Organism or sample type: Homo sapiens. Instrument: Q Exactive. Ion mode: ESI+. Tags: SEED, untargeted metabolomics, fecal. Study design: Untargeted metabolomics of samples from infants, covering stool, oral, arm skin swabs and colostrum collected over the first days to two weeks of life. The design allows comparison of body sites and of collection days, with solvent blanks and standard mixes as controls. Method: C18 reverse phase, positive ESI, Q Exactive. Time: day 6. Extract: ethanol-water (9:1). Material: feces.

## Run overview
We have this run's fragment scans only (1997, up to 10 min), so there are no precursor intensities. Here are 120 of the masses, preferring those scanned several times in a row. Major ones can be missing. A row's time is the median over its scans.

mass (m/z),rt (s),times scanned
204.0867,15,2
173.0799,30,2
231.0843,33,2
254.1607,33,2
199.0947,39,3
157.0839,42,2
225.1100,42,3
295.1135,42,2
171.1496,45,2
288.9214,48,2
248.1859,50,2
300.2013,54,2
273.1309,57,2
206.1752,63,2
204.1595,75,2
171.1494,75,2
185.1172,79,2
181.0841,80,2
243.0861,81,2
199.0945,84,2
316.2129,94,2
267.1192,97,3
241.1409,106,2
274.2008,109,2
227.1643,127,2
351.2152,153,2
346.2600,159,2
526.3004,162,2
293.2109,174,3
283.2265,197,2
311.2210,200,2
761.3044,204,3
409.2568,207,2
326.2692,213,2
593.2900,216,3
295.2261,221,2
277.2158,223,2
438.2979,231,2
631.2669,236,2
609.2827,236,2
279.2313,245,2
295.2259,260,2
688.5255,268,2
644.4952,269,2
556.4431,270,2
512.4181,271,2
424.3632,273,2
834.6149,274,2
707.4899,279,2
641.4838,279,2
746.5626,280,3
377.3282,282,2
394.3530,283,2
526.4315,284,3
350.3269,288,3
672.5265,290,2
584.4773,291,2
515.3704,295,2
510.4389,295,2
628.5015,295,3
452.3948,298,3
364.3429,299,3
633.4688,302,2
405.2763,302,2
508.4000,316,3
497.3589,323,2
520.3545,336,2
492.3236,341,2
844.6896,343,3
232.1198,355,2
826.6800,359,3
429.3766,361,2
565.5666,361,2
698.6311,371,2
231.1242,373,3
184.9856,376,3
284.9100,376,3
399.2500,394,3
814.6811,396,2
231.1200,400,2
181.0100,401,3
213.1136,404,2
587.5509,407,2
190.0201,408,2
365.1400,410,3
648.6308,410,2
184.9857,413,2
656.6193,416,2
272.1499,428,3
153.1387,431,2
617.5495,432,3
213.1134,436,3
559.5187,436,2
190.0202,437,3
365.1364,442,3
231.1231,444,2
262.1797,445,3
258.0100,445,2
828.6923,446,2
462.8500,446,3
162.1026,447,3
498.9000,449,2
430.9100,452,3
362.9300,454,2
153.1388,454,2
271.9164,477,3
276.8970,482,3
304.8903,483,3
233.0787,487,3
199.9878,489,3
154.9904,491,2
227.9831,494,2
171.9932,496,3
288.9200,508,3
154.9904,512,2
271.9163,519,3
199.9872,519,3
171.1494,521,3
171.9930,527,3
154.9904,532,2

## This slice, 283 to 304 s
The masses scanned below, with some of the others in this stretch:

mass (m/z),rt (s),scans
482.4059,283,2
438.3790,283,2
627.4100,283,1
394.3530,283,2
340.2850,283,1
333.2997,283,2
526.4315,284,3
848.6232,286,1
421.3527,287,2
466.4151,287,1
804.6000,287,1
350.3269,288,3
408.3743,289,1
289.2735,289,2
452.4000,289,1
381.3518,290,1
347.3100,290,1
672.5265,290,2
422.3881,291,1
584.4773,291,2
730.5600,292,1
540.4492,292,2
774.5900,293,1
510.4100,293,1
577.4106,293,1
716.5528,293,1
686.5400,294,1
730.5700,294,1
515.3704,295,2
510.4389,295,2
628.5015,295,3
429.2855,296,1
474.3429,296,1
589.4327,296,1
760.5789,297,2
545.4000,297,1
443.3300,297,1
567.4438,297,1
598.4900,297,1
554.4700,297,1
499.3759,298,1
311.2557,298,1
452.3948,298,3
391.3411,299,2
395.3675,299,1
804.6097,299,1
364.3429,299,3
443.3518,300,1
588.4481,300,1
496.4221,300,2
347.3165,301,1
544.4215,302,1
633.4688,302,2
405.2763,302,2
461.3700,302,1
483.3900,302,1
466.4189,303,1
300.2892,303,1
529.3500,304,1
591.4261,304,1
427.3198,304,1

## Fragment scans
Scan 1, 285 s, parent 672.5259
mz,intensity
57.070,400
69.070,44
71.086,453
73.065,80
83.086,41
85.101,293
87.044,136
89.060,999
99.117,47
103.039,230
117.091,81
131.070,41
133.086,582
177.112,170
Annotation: Tentatively CCCCCCCCCCCCCCOCCOCCOCCOCCOCCOCCOCCOCCOCCOCCO or a related isomer (C34H70O11, [M+NH4]+). Confidence 0.58. Class: Organooxygen compounds.
Fragment ions: m/z 57.070 C4H9+; m/z 69.070 C5H9+; m/z 71.086 C5H11+; m/z 73.065 C4H9O+; m/z 83.086 C6H11+; m/z 85.101 C6H13+; m/z 87.044 C4H7O2+; m/z 89.060 C4H9O2+; m/z 99.117 C7H15+; m/z 103.039 C4H7O3+; m/z 117.091 C6H13O2+; m/z 131.070 C6H11O3+; m/z 133.086 C6H13O3+; m/z 177.112 C8H17O4+

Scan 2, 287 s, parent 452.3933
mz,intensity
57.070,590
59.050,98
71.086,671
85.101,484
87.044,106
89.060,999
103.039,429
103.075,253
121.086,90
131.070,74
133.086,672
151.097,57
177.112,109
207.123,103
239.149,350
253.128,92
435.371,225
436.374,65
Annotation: Tentatively CCCCCCCCCCCCCCOCCOCCOCCOCCOCCO or a related isomer (C24H50O6, [M+NH4]+). Confidence 0.63. Class: Organooxygen compounds.
Fragment ions: m/z 57.070 C4H9+; m/z 59.050 C3H7O+; m/z 71.086 C5H11+; m/z 85.101 C6H13+; m/z 87.044 C4H7O2+; m/z 103.039 C4H7O3+; m/z 103.075 C5H11O2+; m/z 121.086 C5H13O3+; m/z 131.070 C6H11O3+; m/z 151.097 C6H15O4+; m/z 207.123 C9H19O5+; m/z 239.149 C10H23O6+; m/z 435.371 C24H51O6+ (NH3 lost)

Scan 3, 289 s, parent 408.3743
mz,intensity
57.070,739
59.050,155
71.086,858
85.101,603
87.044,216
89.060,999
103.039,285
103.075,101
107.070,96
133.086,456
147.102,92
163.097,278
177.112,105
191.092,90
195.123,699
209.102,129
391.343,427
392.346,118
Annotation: Small ions: 107.070 C4H11O3+, 103.039 C4H7O3+, 89.060 C4H9O2+, 87.044 C4H7O2+, 85.101 C6H13+, 71.086 C5H11+, 59.050 C3H7O+, 57.070 C4H9+. Possible markers: 89.060 (polyethylene glycol unit).

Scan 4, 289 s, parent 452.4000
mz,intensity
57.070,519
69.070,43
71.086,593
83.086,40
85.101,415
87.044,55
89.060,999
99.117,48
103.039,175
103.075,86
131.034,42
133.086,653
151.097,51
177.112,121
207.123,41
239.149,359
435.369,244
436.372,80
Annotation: Small ions: 103.039 C4H7O3+, 89.060 C4H9O2+, 87.044 C4H7O2+, 85.101 C6H13+, 71.086 C5H11+, 57.070 C4H9+. Possible markers: 89.060 (polyethylene glycol unit).

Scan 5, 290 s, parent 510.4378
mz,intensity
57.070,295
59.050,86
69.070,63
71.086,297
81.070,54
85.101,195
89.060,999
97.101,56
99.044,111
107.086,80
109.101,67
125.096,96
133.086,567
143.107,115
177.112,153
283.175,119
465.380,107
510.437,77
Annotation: Ion formula probably C27H60NO7+. Confidence 0.56.
Fragment ions: m/z 57.070 C4H9+; m/z 59.050 C3H7O+; m/z 69.070 C5H9+; m/z 71.086 C5H11+; m/z 81.070 C6H9+; m/z 85.101 C6H13+; m/z 97.101 C7H13+; m/z 99.044 C5H7O2+; m/z 107.086 C8H11+; m/z 109.101 C8H13+; m/z 125.096 C8H13O+; m/z 143.107 C8H15O2+; m/z 283.175 C12H27O7+; m/z 465.380 C25H53O7+ (C2H7N lost); m/z 510.437 C27H60NO7+ (precursor)
Structure candidates for C27H56O7 [M+NH4]+, most likely first: CCCCCCCCCCCCCCCOCCOCCOCCOCCOCCOCCO 50%; other 50%

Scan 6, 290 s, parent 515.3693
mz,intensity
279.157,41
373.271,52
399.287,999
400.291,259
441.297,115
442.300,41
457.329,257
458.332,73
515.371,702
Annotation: Ion formula probably C30H52NaO5+. Confidence 0.54.
Fragment ions: m/z 279.157 C14H24NaO4+; m/z 373.271 C22H38NaO3+ (C8H14O2 lost); m/z 399.287 C24H40NaO3+ (C6H12O2 lost); m/z 441.297 C26H42NaO4+ (C4H10O lost); m/z 515.371 C30H52NaO5+ (precursor)

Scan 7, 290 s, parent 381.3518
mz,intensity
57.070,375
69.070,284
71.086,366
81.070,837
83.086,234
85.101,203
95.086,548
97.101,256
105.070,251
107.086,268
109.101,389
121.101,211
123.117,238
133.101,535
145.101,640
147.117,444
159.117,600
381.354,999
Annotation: Likely formula C28H48O2 ([M+H-2H2O]+, ion C28H45+). Confidence 0.83. Class: Steroids and steroid derivatives.
Fragment ions: m/z 57.070 C4H9+; m/z 69.070 C5H9+; m/z 71.086 C5H11+; m/z 81.070 C6H9+; m/z 83.086 C6H11+; m/z 85.101 C6H13+; m/z 95.086 C7H11+; m/z 97.101 C7H13+; m/z 105.070 C8H9+; m/z 107.086 C8H11+; m/z 109.101 C8H13+; m/z 121.101 C9H13+; m/z 123.117 C9H15+; m/z 133.101 C10H13+; m/z 145.101 C11H13+; m/z 147.117 C11H15+; m/z 159.117 C12H15+; m/z 381.354 C28H45+ (precursor)
Structure candidates for C28H48O2 [M+H-2H2O]+, most likely first: CC(C)C(C)CCC(C)C1CCC2C3C(O)C=C4CC(O)CCC4(C)C3CCC12C 10%; other 90%

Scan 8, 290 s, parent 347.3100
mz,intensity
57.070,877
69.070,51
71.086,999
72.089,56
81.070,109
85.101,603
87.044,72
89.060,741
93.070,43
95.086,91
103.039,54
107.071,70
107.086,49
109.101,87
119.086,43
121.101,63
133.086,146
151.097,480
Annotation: Small ions: 121.101 C9H13+, 109.101 C8H13+, 107.071 C4H11O3+, 103.039 C4H7O3+, 95.086 C7H11+, 89.060 C4H9O2+, 87.044 C4H7O2+, 85.101 C6H13+, 81.070 C6H9+, 71.086 C5H11+, 69.070 C5H9+, 57.070 C4H9+. Possible markers: 89.060 (polyethylene glycol unit).

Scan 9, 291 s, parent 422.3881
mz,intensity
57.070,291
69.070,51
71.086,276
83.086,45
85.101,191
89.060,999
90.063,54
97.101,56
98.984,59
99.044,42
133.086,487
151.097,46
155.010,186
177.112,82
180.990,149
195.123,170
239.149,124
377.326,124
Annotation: Small ions: 97.101 C7H13+, 89.060 C4H9O2+, 85.101 C6H13+, 71.086 C5H11+, 69.070 C5H9+, 57.070 C4H9+. Possible markers: 89.060 (polyethylene glycol unit).

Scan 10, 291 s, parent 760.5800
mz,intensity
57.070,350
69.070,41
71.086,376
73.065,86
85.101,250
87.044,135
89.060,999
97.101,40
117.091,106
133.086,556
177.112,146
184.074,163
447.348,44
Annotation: Tentatively CCCCCCCCCCCCCCOCCOCCOCCOCCOCCOCCOCCOCCOCCOCCOCCOCCO or a related isomer (C38H78O13, [M+NH4]+). Confidence 0.53. Class: Organooxygen compounds.
Fragment ions: m/z 57.070 C4H9+; m/z 69.070 C5H9+; m/z 71.086 C5H11+; m/z 73.065 C4H9O+; m/z 85.101 C6H13+; m/z 87.044 C4H7O2+; m/z 89.060 C4H9O2+; m/z 97.101 C7H13+; m/z 117.091 C6H13O2+; m/z 133.086 C6H13O3+; m/z 177.112 C8H17O4+

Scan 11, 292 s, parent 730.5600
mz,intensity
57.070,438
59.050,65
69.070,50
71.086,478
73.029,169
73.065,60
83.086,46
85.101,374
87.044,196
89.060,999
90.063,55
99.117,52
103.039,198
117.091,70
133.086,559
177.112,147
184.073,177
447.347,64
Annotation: Small ions: 103.039 C4H7O3+, 99.117 C7H15+, 89.060 C4H9O2+, 87.044 C4H7O2+, 85.101 C6H13+, 73.029 C3H5O2+, 71.086 C5H11+, 59.050 C3H7O+, 57.070 C4H9+. Possible markers: 89.060 (polyethylene glycol unit).

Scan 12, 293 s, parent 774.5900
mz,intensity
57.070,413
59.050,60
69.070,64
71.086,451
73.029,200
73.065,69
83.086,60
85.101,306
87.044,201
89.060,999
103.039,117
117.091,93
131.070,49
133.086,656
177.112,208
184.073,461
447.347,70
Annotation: Small ions: 103.039 C4H7O3+, 89.060 C4H9O2+, 87.044 C4H7O2+, 85.101 C6H13+, 83.086 C6H11+, 73.029 C3H5O2+, 71.086 C5H11+, 69.070 C5H9+, 59.050 C3H7O+, 57.070 C4H9+. Possible markers: 89.060 (polyethylene glycol unit).

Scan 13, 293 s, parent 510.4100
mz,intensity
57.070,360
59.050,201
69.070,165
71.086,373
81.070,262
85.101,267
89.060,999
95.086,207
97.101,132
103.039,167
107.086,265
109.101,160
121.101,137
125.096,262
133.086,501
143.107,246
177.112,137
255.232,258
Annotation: Small ions: 121.101 C9H13+, 109.101 C8H13+, 107.086 C8H11+, 103.039 C4H7O3+, 97.101 C7H13+, 95.086 C7H11+, 89.060 C4H9O2+, 85.101 C6H13+, 81.070 C6H9+, 71.086 C5H11+, 69.070 C5H9+, 59.050 C3H7O+, 57.070 C4H9+. Possible markers: 89.060 (polyethylene glycol unit).

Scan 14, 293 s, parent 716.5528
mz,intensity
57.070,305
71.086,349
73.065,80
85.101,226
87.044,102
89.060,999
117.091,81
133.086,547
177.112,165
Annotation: Tentatively CCCCCCCCCCCCCCOCCOCCOCCOCCOCCOCCOCCOCCOCCOCCOCCO or a related isomer (C36H74O12, [M+NH4]+). Confidence 0.56. Class: Organooxygen compounds.
Fragment ions: m/z 57.070 C4H9+; m/z 71.086 C5H11+; m/z 73.065 C4H9O+; m/z 85.101 C6H13+; m/z 87.044 C4H7O2+; m/z 89.060 C4H9O2+; m/z 117.091 C6H13O2+; m/z 133.086 C6H13O3+; m/z 177.112 C8H17O4+

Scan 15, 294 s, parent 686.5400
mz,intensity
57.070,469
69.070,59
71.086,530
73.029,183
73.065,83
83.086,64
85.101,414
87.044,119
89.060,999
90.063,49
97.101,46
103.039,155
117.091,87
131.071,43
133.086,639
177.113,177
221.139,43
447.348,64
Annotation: Tentatively CCCCCCCCCCCCCCCOCCOCCOCCOCCOCCOCCOCCOCCOCCOCCO or a related isomer (C35H72O11, [M+NH4]+). Confidence 0.53. Class: Organooxygen compounds.
Fragment ions: m/z 57.070 C4H9+; m/z 69.070 C5H9+; m/z 71.086 C5H11+; m/z 73.029 C3H5O2+; m/z 73.065 C4H9O+; m/z 83.086 C6H11+; m/z 85.101 C6H13+; m/z 87.044 C4H7O2+; m/z 89.060 C4H9O2+; m/z 97.101 C7H13+; m/z 103.039 C4H7O3+; m/z 117.091 C6H13O2+; m/z 131.071 C6H11O3+; m/z 133.086 C6H13O3+; m/z 177.113 C8H17O4+; m/z 221.139 C10H21O5+
Structure candidates for C35H72O11 [M+NH4]+, most likely first: CCCCCCCCCCCCCCCOCCOCCOCCOCCOCCOCCOCCOCCOCCOCCO 40%; other 60%

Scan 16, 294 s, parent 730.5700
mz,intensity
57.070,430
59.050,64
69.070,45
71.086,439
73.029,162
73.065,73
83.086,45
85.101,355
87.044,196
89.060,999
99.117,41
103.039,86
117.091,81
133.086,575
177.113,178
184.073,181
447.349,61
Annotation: Tentatively CCCCCCCCCCCCCCCOCCOCCOCCOCCOCCOCCOCCOCCOCCOCCOCCO or a related isomer (C37H76O12, [M+NH4]+). Confidence 0.51.
Fragment ions: m/z 57.070 C4H9+; m/z 59.050 C3H7O+; m/z 69.070 C5H9+; m/z 71.086 C5H11+; m/z 73.029 C3H5O2+; m/z 73.065 C4H9O+; m/z 83.086 C6H11+; m/z 85.101 C6H13+; m/z 87.044 C4H7O2+; m/z 89.060 C4H9O2+; m/z 99.117 C7H15+; m/z 103.039 C4H7O3+; m/z 117.091 C6H13O2+; m/z 133.086 C6H13O3+; m/z 177.113 C8H17O4+

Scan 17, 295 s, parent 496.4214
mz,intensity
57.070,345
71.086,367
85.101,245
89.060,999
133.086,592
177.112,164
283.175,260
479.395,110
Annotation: Tentatively 3,6,9,12,15,18-Hexaoxadotriacontan-1-ol, CCCCCCCCCCCCCCOCCOCCOCCOCCOCCOCCO or a related isomer (C26H54O7, [M+NH4]+). Confidence 0.58. Class: Organooxygen compounds.
Fragment ions: m/z 57.070 C4H9+; m/z 71.086 C5H11+; m/z 85.101 C6H13+; m/z 283.175 C12H27O7+; m/z 479.395 C26H55O7+ (NH3 lost)

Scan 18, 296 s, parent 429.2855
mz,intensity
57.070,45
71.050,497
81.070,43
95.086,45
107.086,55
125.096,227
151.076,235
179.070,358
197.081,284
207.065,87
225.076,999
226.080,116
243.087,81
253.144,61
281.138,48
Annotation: Likely formula C23H40O7 ([M+H]+, ion C23H41O7+). Confidence 0.89.
Fragment ions: m/z 57.070 C4H9+; m/z 71.050 C4H7O+; m/z 81.070 C6H9+; m/z 95.086 C7H11+; m/z 107.086 C8H11+; m/z 125.096 C8H13O+; m/z 151.076 C9H11O2+; m/z 179.070 C10H11O3+; m/z 197.081 C10H13O4+; m/z 207.065 C11H11O4+; m/z 225.076 C11H13O5+; m/z 243.087 C11H15O6+ (C12H26O lost); m/z 253.144 C14H21O4+ (C9H20O3 lost)

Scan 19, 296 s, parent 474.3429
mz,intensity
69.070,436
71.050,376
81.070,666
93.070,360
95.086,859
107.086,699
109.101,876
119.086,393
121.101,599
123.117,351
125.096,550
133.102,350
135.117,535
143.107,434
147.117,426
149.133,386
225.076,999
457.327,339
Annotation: Small ions: 149.133 C11H17+, 147.117 C11H15+, 135.117 C10H15+, 133.102 C10H13+, 123.117 C9H15+, 121.101 C9H13+, 119.086 C9H11+, 109.101 C8H13+, 107.086 C8H11+, 95.086 C7H11+, 93.070 C7H9+, 81.070 C6H9+, 69.070 C5H9+.

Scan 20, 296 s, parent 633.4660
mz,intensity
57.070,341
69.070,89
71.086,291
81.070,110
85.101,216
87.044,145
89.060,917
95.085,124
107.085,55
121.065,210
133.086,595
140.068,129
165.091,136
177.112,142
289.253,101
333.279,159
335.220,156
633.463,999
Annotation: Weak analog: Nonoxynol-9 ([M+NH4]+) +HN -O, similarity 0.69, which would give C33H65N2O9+. Candidate ion formulas, none certain: C33H65N2O9+, score 0.25. Small ions: 107.085 C8H11+, 95.085 C7H11+, 89.060 C4H9O2+, 87.044 C4H7O2+, 85.101 C6H13+, 81.070 C6H9+, 71.086 C5H11+, 69.070 C5H9+, 57.070 C4H9+. Possible markers: 89.060 (polyethylene glycol unit).

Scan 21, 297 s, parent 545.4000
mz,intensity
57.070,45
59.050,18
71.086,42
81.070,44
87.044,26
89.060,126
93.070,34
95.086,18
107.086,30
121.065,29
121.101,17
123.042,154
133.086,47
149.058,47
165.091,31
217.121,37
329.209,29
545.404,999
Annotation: Likely formula C28H58O8 ([M+Na]+, ion C28H58NaO8+). Another ion of the same compound would help confirm this. Confidence 0.76.
Fragment ions: m/z 57.070 C4H9+; m/z 59.050 C3H7O+; m/z 71.086 C5H11+; m/z 81.070 C6H9+; m/z 87.044 C4H7O2+; m/z 93.070 C7H9+; m/z 95.086 C7H11+; m/z 107.086 C8H11+; m/z 121.065 C8H9O+; m/z 121.101 C9H13+; m/z 165.091 C10H13O2+; m/z 545.404 C28H58NaO8+ (precursor)

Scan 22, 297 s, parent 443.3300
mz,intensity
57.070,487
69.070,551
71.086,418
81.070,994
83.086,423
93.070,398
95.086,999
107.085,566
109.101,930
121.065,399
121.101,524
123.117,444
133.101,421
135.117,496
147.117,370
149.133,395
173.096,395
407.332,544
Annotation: Candidate ion formulas, none certain: C32H43O+, score 0.59. Under C32H43O+: peaks explained: 173.096 C12H13O+, 149.133 C11H17+, 147.117 C11H15+, 135.117 C10H15+, 133.101 C10H13+, 123.117 C9H15+, 121.101 C9H13+, 121.065 C8H9O+, 109.101 C8H13+, 107.085 C8H11+, 95.086 C7H11+, 93.070 C7H9+, 83.086 C6H11+, 81.070 C6H9+, 71.086 C5H11+, 69.070 C5H9+, 57.070 C4H9+.

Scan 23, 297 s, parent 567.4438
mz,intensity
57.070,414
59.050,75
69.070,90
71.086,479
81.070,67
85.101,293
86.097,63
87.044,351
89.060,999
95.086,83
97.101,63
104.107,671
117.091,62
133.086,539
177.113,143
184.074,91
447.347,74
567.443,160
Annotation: Ion formula probably C30H63O9+. The call may need more than this one scan. Confidence 0.61.
Fragment ions: m/z 57.070 C4H9+; m/z 59.050 C3H7O+; m/z 69.070 C5H9+; m/z 71.086 C5H11+; m/z 81.070 C6H9+; m/z 85.101 C6H13+; m/z 87.044 C4H7O2+; m/z 89.060 C4H9O2+; m/z 95.086 C7H11+; m/z 97.101 C7H13+; m/z 117.091 C6H13O2+; m/z 133.086 C6H13O3+; m/z 177.113 C8H17O4+; m/z 567.443 C30H63O9+ (precursor)
Structure candidates for C30H62O9 [M+H]+, most likely first: CCCCCCCCCCCCCCOCCOCCOCCOCCOCCOCCOCCOCCO 23%; other 77%

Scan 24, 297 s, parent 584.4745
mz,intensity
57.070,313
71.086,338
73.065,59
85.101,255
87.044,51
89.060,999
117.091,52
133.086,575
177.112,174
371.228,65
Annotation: Tentatively CCCCCCCCCCCCCCOCCOCCOCCOCCOCCOCCOCCOCCO or a related isomer (C30H62O9, [M+NH4]+). Confidence 0.51. Class: Organooxygen compounds.
Fragment ions: m/z 57.070 C4H9+; m/z 71.086 C5H11+; m/z 73.065 C4H9O+; m/z 85.101 C6H13+; m/z 87.044 C4H7O2+; m/z 89.060 C4H9O2+; m/z 117.091 C6H13O2+; m/z 133.086 C6H13O3+; m/z 177.112 C8H17O4+; m/z 371.228 C16H35O9+

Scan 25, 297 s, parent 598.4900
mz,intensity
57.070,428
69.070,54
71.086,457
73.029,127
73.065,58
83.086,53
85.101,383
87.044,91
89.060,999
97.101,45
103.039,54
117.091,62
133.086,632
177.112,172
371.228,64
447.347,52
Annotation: Tentatively CCCCCCCCCCCCCCCOCCOCCOCCOCCOCCOCCOCCOCCO or a related isomer (C31H64O9, [M+NH4]+). Confidence 0.64. Class: Organooxygen compounds.
Fragment ions: m/z 57.070 C4H9+; m/z 69.070 C5H9+; m/z 71.086 C5H11+; m/z 73.029 C3H5O2+; m/z 73.065 C4H9O+; m/z 83.086 C6H11+; m/z 85.101 C6H13+; m/z 87.044 C4H7O2+; m/z 97.101 C7H13+; m/z 103.039 C4H7O3+; m/z 117.091 C6H13O2+; m/z 371.228 C16H35O9+

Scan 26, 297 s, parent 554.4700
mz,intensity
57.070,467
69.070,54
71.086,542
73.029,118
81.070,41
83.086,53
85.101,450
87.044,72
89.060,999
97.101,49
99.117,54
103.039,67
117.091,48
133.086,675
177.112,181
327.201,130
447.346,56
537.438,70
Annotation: Small ions: 103.039 C4H7O3+, 99.117 C7H15+, 89.060 C4H9O2+, 87.044 C4H7O2+, 85.101 C6H13+, 83.086 C6H11+, 73.029 C3H5O2+, 71.086 C5H11+, 69.070 C5H9+, 57.070 C4H9+. Possible markers: 89.060 (polyethylene glycol unit).

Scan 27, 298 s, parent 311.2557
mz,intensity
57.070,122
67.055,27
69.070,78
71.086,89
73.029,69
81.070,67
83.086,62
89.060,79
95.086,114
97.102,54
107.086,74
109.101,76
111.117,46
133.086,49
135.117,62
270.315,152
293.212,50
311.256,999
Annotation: Ion formula C19H35O3+; adduct and structure open. Confidence 1.00.
Fragment ions: m/z 57.070 C4H9+; m/z 67.055 C5H7+; m/z 69.070 C5H9+; m/z 71.086 C5H11+; m/z 73.029 C3H5O2+; m/z 81.070 C6H9+; m/z 83.086 C6H11+; m/z 95.086 C7H11+; m/z 97.102 C7H13+; m/z 107.086 C8H11+; m/z 109.101 C8H13+; m/z 111.117 C8H15+; m/z 135.117 C10H15+ (C9H20O3 lost); m/z 311.256 C19H35O3+ (precursor)

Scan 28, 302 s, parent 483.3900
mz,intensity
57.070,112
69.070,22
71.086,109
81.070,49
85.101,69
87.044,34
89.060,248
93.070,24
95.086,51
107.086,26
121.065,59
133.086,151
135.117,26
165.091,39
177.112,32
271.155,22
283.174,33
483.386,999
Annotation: Ion formula probably C25H55O8+. Another ion of the same compound would help confirm this. Confidence 0.60.
Fragment ions: m/z 57.070 C4H9+; m/z 69.070 C5H9+; m/z 71.086 C5H11+; m/z 81.070 C6H9+; m/z 85.101 C6H13+; m/z 87.044 C4H7O2+; m/z 89.060 C4H9O2+; m/z 93.070 C7H9+; m/z 95.086 C7H11+; m/z 107.086 C8H11+; m/z 121.065 C8H9O+; m/z 133.086 C6H13O3+; m/z 135.117 C10H15+; m/z 165.091 C10H13O2+; m/z 177.112 C8H17O4+; m/z 283.174 C12H27O7+; m/z 483.386 C25H55O8+ (precursor)

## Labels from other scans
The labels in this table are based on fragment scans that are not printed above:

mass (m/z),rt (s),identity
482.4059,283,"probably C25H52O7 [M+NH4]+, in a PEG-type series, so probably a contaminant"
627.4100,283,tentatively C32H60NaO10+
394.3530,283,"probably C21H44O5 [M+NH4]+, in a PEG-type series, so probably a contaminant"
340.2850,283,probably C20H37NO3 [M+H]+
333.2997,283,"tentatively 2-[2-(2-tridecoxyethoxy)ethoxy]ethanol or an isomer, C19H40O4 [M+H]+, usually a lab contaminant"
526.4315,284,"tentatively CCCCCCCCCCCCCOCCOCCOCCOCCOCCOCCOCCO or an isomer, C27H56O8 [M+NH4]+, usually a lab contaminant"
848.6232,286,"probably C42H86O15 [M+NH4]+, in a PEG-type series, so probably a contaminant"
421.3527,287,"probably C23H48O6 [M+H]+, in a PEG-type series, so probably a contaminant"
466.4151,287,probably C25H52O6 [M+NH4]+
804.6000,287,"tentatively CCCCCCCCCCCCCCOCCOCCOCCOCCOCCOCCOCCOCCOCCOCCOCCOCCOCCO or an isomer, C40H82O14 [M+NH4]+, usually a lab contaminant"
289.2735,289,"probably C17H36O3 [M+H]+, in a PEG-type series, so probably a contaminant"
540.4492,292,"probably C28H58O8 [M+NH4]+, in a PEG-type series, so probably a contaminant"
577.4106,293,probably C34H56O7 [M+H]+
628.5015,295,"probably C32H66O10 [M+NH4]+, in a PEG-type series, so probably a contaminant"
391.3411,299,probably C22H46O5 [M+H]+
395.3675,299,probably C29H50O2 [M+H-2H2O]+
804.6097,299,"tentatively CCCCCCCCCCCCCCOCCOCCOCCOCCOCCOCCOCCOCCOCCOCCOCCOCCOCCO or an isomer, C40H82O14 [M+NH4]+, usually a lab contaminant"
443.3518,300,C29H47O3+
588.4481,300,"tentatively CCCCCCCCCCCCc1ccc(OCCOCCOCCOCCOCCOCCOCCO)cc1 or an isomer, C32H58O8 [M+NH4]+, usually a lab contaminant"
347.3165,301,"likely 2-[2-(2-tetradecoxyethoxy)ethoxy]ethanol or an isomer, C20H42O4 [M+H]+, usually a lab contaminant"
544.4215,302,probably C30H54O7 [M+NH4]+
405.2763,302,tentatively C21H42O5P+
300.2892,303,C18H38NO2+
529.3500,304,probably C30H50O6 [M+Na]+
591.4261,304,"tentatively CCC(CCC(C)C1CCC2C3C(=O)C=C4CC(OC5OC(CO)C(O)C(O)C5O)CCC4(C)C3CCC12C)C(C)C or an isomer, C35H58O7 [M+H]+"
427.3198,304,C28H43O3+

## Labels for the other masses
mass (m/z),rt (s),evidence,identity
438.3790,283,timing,"probably [M+NH4]+ of the molecule that gives 421.3527 (C23H48O6), in a PEG-type series, so probably a contaminant"
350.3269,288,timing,"probably [M+NH4]+ of the molecule that gives 333.2997 (tentatively 2-[2-(2-tridecoxyethoxy)ethoxy]ethanol or an isomer), usually a lab contaminant"
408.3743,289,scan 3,unassigned
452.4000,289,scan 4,unassigned
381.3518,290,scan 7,probably C28H48O2 [M+H-2H2O]+
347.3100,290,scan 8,unassigned
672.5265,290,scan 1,"tentatively CCCCCCCCCCCCCCOCCOCCOCCOCCOCCOCCOCCOCCOCCOCCO or an isomer, C34H70O11 [M+NH4]+, usually a lab contaminant"
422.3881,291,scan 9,unassigned
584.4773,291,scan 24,"tentatively CCCCCCCCCCCCCCOCCOCCOCCOCCOCCOCCOCCOCCO or an isomer, C30H62O9 [M+NH4]+, usually a lab contaminant"
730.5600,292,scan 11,unassigned
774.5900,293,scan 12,unassigned
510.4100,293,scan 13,unassigned
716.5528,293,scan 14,"tentatively CCCCCCCCCCCCCCOCCOCCOCCOCCOCCOCCOCCOCCOCCOCCOCCO or an isomer, C36H74O12 [M+NH4]+, usually a lab contaminant"
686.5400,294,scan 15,"tentatively CCCCCCCCCCCCCCCOCCOCCOCCOCCOCCOCCOCCOCCOCCOCCO or an isomer, C35H72O11 [M+NH4]+, usually a lab contaminant"
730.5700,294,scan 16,"tentatively CCCCCCCCCCCCCCCOCCOCCOCCOCCOCCOCCOCCOCCOCCOCCOCCO or an isomer, C37H76O12 [M+NH4]+, usually a lab contaminant"
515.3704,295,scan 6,tentatively C30H52NaO5+
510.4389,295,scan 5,tentatively C27H60NO7+
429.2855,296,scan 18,probably C23H40O7 [M+H]+
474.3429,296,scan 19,unassigned
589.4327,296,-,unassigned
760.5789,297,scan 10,"tentatively CCCCCCCCCCCCCCOCCOCCOCCOCCOCCOCCOCCOCCOCCOCCOCCOCCO or an isomer, C38H78O13 [M+NH4]+, usually a lab contaminant"
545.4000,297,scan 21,probably C28H58O8 [M+Na]+
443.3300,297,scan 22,unassigned
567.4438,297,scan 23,tentatively C30H63O9+
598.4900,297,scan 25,"tentatively CCCCCCCCCCCCCCCOCCOCCOCCOCCOCCOCCOCCOCCO or an isomer, C31H64O9 [M+NH4]+, usually a lab contaminant"
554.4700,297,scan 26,unassigned
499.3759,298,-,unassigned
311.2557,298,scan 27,C19H35O3+
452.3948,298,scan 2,"tentatively CCCCCCCCCCCCCCOCCOCCOCCOCCOCCO or an isomer, C24H50O6 [M+NH4]+, usually a lab contaminant"
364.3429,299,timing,"probably [M+NH4]+ of the molecule that gives 347.3165 (likely 2-[2-(2-tetradecoxyethoxy)ethoxy]ethanol or an isomer), usually a lab contaminant"
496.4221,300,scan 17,"tentatively 3,6,9,12,15,18-Hexaoxadotriacontan-1-ol or an isomer, C26H54O7 [M+NH4]+, usually a lab contaminant"
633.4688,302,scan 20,unassigned
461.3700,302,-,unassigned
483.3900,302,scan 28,tentatively C25H55O8+
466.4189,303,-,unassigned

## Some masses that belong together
- At 283 s, 2 masses probably come from one molecule, tentatively 2-[2-(2-tridecoxyethoxy)ethoxy]ethanol or an isomer (C19H40O4), usually a lab contaminant: 333.2997 [M+H]+ and 350.3269 [M+NH4]+.
- At 287 s, 2 masses probably come from one molecule, C23H48O6, in a PEG-type series, so probably a contaminant: 421.3527 [M+H]+ and 438.3790 [M+NH4]+.
- At 301 s, 2 masses probably come from one molecule, likely 2-[2-(2-tetradecoxyethoxy)ethoxy]ethanol or an isomer (C20H42O4), usually a lab contaminant: 347.3165 [M+H]+ and 364.3429 [M+NH4]+.